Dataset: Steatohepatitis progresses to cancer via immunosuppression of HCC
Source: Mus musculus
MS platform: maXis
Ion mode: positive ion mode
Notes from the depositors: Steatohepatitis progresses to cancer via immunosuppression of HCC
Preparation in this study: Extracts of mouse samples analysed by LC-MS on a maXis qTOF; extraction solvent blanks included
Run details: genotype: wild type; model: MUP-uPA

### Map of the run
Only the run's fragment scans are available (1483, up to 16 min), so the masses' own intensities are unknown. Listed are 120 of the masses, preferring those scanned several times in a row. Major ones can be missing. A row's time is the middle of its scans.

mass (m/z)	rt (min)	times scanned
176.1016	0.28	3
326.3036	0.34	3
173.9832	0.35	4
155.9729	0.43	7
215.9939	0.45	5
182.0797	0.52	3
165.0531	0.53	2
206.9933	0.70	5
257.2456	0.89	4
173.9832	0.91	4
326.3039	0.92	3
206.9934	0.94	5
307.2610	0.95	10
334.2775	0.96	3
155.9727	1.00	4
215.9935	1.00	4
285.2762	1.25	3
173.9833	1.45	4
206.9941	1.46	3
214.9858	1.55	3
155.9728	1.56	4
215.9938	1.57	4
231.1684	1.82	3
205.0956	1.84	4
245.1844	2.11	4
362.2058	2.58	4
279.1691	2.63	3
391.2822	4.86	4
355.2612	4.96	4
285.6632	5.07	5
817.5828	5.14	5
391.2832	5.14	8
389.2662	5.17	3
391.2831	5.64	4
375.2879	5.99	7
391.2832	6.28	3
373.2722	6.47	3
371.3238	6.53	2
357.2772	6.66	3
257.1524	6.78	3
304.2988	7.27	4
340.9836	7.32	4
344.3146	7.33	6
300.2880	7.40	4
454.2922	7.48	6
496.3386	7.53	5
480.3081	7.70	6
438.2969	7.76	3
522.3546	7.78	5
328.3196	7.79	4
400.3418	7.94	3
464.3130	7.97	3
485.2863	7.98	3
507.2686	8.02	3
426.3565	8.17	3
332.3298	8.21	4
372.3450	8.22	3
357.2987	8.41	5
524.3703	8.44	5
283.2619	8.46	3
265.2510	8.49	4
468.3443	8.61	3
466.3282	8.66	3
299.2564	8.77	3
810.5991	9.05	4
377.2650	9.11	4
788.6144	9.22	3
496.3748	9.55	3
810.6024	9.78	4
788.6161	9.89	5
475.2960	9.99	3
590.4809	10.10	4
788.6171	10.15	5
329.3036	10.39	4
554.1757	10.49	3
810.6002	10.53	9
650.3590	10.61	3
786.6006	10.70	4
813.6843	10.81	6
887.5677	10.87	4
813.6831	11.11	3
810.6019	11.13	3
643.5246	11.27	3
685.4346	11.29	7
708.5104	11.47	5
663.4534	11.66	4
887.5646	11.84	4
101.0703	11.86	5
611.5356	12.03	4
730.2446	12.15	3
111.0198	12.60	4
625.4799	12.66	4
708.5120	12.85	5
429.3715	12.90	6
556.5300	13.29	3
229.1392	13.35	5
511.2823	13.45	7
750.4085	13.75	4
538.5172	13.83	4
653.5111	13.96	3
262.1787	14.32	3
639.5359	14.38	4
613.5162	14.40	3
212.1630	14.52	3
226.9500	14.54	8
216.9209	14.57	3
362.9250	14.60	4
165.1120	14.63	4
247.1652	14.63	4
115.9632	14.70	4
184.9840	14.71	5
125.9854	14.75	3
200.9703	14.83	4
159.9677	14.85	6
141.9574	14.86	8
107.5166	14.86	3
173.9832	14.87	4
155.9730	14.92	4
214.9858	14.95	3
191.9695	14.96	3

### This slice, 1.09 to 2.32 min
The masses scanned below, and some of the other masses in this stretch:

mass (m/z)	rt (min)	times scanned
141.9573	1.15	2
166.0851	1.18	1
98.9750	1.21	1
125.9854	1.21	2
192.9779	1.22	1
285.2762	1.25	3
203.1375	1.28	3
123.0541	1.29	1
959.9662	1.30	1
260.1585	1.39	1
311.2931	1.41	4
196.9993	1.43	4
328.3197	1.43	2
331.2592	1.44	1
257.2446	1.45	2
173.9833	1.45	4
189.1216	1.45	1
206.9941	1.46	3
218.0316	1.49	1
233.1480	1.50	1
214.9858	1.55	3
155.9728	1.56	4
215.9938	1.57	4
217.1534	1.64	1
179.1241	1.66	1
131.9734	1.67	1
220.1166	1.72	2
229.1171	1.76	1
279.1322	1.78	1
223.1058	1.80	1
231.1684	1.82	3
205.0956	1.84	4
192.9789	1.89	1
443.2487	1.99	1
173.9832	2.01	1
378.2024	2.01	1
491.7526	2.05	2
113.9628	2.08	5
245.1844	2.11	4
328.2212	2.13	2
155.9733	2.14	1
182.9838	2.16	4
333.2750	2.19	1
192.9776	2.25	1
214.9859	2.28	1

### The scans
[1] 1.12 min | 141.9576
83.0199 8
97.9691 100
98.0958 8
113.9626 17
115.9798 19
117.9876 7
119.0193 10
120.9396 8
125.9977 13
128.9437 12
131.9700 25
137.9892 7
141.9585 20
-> Likely inorganic or metal-containing ion.

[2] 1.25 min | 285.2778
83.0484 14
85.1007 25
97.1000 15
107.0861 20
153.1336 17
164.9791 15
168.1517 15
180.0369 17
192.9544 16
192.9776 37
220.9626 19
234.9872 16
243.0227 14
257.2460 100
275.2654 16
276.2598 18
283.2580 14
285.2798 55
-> Tentatively ethyl hexadecanoate, CCCCCCCCCCCCCCCC(=O)OCC or a related isomer (C18H36O2, [M+H]+). Some main peaks are unassigned, so the spectrum may be mixed.

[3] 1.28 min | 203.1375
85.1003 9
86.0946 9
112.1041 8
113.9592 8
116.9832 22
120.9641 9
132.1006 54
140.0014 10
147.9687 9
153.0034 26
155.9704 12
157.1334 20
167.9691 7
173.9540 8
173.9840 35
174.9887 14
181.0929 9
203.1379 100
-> The ion is C9H19N2O3+. This scan alone may not settle the call.

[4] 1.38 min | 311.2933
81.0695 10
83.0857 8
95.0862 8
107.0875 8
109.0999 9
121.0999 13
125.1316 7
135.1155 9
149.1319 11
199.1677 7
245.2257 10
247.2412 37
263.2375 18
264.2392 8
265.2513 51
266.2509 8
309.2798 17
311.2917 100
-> Level 3: C20H38O2 | [M+H]+ | FA 18:1 ethyl ester or isomer. The chain is known only by its carbons and double bonds. Class: fatty acid ester.
Peaks:
- 81.0695: C6H9+
- 83.0857: C6H11+
- 95.0862: C7H11+
- 109.0999: C8H13+
- 121.0999: C9H13+
- 125.1316: C9H17+ loss of C11H22O2
- 135.1155: C10H15+
- 149.1319: C11H17+
- 199.1677: C12H23O2+ loss of C8H16
- 247.2412: C18H31+
- 265.2513: C18H33O+ loss of C2H6O
- 311.2917: C20H39O2+ precursor

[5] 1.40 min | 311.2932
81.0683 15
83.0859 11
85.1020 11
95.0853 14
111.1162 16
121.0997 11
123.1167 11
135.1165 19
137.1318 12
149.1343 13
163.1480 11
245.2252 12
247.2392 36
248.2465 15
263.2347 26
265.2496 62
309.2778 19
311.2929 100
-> Lipid FA 18:1 ethyl ester (C20H38O2, [M+H]+); chains and positions are not fixed.
Peaks:
- 81.0683: C6H9+
- 83.0859: C6H11+
- 85.1020: C6H13+
- 95.0853: C7H11+
- 111.1162: C8H15+
- 121.0997: C9H13+
- 123.1167: C9H15+ loss of C11H24O2
- 135.1165: C10H15+
- 137.1318: C10H17+ loss of C10H22O2
- 163.1480: C12H19+
- 245.2252: C18H29+
- 247.2392: C18H31+
- 263.2347: C18H31O+
- 265.2496: C18H33O+ loss of C2H6O
- 311.2929: C20H39O2+ precursor

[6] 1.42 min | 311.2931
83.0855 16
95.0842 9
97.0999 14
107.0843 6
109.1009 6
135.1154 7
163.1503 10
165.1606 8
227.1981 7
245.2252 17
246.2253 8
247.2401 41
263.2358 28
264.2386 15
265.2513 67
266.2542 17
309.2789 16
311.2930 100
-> Ion C20H39O2+, likely [M+H]+ of C20H38O2; structure open. Class: Fatty Acyls.
Peaks:
- 83.0855: C6H11+
- 95.0842: C7H11+
- 97.0999: C7H13+
- 107.0843: C8H11+
- 109.1009: C8H13+
- 135.1154: C10H15+
- 227.1981: C14H27O2+ loss of C6H12
- 245.2252: C18H29+
- 247.2401: C18H31+
- 263.2358: C18H31O+
- 265.2513: C18H33O+ loss of C2H6O
- 311.2930: C20H39O2+ precursor

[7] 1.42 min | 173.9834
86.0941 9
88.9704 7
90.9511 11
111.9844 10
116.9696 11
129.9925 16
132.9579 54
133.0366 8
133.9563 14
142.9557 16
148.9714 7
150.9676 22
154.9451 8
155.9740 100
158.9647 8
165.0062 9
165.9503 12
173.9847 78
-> Likely inorganic or metal-containing ion.

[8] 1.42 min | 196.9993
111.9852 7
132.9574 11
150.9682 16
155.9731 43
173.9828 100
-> Likely inorganic or metal-containing ion.

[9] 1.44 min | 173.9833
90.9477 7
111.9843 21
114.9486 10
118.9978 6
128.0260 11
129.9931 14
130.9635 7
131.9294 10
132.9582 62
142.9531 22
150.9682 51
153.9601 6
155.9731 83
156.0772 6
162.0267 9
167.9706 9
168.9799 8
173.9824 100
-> Likely inorganic or metal-containing ion.

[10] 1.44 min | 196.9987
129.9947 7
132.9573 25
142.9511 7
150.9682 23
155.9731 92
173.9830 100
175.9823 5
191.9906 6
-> Likely inorganic or metal-containing ion.

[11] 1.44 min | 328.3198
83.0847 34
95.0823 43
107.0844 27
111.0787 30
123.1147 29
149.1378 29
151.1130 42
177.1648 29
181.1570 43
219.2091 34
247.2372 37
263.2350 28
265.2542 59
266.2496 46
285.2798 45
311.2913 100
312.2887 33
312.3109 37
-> Ion formula probably C20H42NO2+. Some main peaks are unassigned, so the spectrum may be mixed.

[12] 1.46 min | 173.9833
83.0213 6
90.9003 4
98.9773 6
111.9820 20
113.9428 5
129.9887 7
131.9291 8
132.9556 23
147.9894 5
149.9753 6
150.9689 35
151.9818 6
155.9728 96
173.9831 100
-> Likely inorganic or metal-containing ion.

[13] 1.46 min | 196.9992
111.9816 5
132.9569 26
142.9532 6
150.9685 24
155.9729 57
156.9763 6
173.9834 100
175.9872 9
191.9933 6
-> Likely inorganic or metal-containing ion.

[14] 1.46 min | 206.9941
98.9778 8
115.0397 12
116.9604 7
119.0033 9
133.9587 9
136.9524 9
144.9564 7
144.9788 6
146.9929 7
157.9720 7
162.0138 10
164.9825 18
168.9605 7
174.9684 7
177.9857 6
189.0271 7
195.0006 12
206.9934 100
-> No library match. No formula scored well. Losses from the precursor: CH4O to 174.9684, C2H2O to 164.9825.

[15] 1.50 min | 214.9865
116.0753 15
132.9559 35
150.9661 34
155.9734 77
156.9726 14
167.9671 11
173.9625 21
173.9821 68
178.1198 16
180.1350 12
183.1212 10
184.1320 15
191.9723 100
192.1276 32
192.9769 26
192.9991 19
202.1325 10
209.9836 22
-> Likely inorganic or metal-containing ion. This scan alone may not settle the call.

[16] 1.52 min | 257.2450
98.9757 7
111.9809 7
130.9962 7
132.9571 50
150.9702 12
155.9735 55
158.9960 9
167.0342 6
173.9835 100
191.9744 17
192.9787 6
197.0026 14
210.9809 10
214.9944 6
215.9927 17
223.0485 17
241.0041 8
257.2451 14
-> Ion formula probably C16H33O2+. May be an in-source fragment. Some main peaks are unassigned, so the spectrum may be mixed.

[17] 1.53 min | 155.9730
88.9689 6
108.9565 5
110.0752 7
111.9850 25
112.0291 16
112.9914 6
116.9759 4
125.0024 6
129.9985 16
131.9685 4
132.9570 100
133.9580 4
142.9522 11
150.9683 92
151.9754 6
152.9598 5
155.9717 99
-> Likely inorganic or metal-containing ion.

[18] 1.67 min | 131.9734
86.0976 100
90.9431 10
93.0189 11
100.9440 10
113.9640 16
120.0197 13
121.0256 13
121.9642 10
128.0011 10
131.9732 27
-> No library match. No formula scored well. Losses from the precursor: H2O to 113.9640.

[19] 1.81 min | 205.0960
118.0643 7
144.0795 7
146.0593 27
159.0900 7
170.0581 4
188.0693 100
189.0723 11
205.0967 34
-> [M+H]+ of Tryptophan (C11H12N2O2); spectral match. NC(Cc1c[nH]c2ccccc12)C(=O)O The spectrum does not separate it from O=C(O)CNCc1c[nH]c2ccccc12.
Peaks:
- 118.0643: C8H8N+ loss of C3H5NO2
- 144.0795: C10H10N+ loss of CH3NO2
- 146.0593: C9H8NO+ loss of C2H5NO
- 159.0900: C10H11N2+ loss of CH2O2
- 170.0581: C11H8NO+ loss of H2O + NH3
- 188.0693: C11H10NO2+ loss of NH3
- 205.0967: C11H13N2O2+ precursor

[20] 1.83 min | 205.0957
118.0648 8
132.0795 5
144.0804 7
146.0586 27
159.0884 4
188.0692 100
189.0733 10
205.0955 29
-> Level 2: Tryptophan | C11H12N2O2 | [M+H]+ | NC(Cc1c[nH]c2ccccc12)C(=O)O Alternative with the same formula: O=C(O)CNCc1c[nH]c2ccccc12. Compound class: Indoles and derivatives.
Peaks:
- 118.0648: C8H8N+ loss of C3H5NO2
- 132.0795: C9H10N+ loss of C2H3NO2
- 144.0804: C10H10N+ loss of CH3NO2
- 146.0586: C9H8NO+ loss of C2H5NO
- 188.0692: C11H10NO2+ loss of NH3
- 205.0955: C11H13N2O2+ precursor

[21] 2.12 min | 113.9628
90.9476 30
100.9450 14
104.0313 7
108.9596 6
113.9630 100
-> Likely iron adduct ion: FeC2H4NO+. This scan alone may not settle the call.

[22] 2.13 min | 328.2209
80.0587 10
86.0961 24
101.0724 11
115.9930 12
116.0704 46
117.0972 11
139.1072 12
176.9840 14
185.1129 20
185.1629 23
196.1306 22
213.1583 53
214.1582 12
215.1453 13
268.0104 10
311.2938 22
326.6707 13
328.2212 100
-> The ion is C16H30N3O4+. This scan alone may not settle the call.

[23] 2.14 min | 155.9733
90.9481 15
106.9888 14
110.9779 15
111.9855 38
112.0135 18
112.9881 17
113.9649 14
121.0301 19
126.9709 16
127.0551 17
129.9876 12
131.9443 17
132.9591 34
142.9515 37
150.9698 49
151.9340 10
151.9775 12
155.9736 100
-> Likely inorganic or metal-containing ion. This scan alone may not settle the call.

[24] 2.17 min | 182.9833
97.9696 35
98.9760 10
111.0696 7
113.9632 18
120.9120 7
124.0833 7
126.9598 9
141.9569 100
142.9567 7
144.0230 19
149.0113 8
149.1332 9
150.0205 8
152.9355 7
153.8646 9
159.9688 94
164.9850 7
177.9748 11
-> Likely inorganic or metal-containing ion.

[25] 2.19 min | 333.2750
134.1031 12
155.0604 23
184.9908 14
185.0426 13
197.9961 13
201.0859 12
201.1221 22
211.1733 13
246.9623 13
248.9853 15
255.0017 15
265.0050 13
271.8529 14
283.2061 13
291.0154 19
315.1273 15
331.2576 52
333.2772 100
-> Ion formula probably C20H38NaO2+. Another ion of the same compound would help confirm this. Some main peaks are unassigned, so the spectrum may be mixed.

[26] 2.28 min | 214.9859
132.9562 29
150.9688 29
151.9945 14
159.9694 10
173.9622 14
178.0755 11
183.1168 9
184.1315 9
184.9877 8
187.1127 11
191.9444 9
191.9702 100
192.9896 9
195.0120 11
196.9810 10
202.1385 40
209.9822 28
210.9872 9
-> Likely inorganic or metal-containing ion. This scan alone may not settle the call.

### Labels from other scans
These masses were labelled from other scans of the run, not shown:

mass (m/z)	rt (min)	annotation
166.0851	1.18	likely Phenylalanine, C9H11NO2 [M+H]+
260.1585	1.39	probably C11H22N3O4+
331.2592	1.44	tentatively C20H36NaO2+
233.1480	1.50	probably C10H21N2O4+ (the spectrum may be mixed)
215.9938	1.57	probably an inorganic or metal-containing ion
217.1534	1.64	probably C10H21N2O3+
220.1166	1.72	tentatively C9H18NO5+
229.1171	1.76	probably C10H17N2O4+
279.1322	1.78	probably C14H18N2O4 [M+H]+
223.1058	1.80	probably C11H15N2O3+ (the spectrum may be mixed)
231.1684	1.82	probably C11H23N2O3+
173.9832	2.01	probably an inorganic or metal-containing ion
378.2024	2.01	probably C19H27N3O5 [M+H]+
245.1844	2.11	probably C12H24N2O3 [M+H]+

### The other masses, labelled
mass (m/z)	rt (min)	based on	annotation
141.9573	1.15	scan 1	probably an inorganic or metal-containing ion
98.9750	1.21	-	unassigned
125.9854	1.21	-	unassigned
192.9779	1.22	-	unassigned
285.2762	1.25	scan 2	tentatively ethyl hexadecanoate or an isomer, C18H36O2 [M+H]+ (the spectrum may be mixed)
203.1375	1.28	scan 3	probably C9H19N2O3+
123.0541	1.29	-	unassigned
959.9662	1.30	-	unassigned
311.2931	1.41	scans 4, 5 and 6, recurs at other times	FA 18:1 ethyl ester, C20H38O2 [M+H]+ (perhaps background, or a peak's tail)
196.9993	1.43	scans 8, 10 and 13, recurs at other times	probably an inorganic or metal-containing ion (perhaps background, or a peak's tail)
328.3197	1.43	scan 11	tentatively C20H42NO2+ (the spectrum may be mixed)
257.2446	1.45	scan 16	tentatively C16H33O2+ (the spectrum may be mixed)
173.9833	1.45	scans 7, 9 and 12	probably an inorganic or metal-containing ion
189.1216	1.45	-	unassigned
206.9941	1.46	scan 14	unassigned
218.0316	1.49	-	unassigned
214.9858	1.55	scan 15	probably an inorganic or metal-containing ion
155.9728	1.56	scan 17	probably an inorganic or metal-containing ion
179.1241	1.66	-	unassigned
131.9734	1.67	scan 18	unassigned
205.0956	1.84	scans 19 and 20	putatively Tryptophan or an isomer, C11H12N2O2 [M+H]+
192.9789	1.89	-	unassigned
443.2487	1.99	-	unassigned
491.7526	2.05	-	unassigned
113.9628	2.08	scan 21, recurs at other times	probably an iron adduct ion (perhaps background, or a peak's tail)
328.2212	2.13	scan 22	probably C16H30N3O4+
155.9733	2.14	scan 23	probably an inorganic or metal-containing ion
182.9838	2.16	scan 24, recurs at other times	probably an inorganic or metal-containing ion (perhaps background, or a peak's tail)
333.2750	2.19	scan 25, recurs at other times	tentatively C20H38NaO2+ (the spectrum may be mixed) (perhaps background, or a peak's tail)
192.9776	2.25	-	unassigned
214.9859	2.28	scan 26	probably an inorganic or metal-containing ion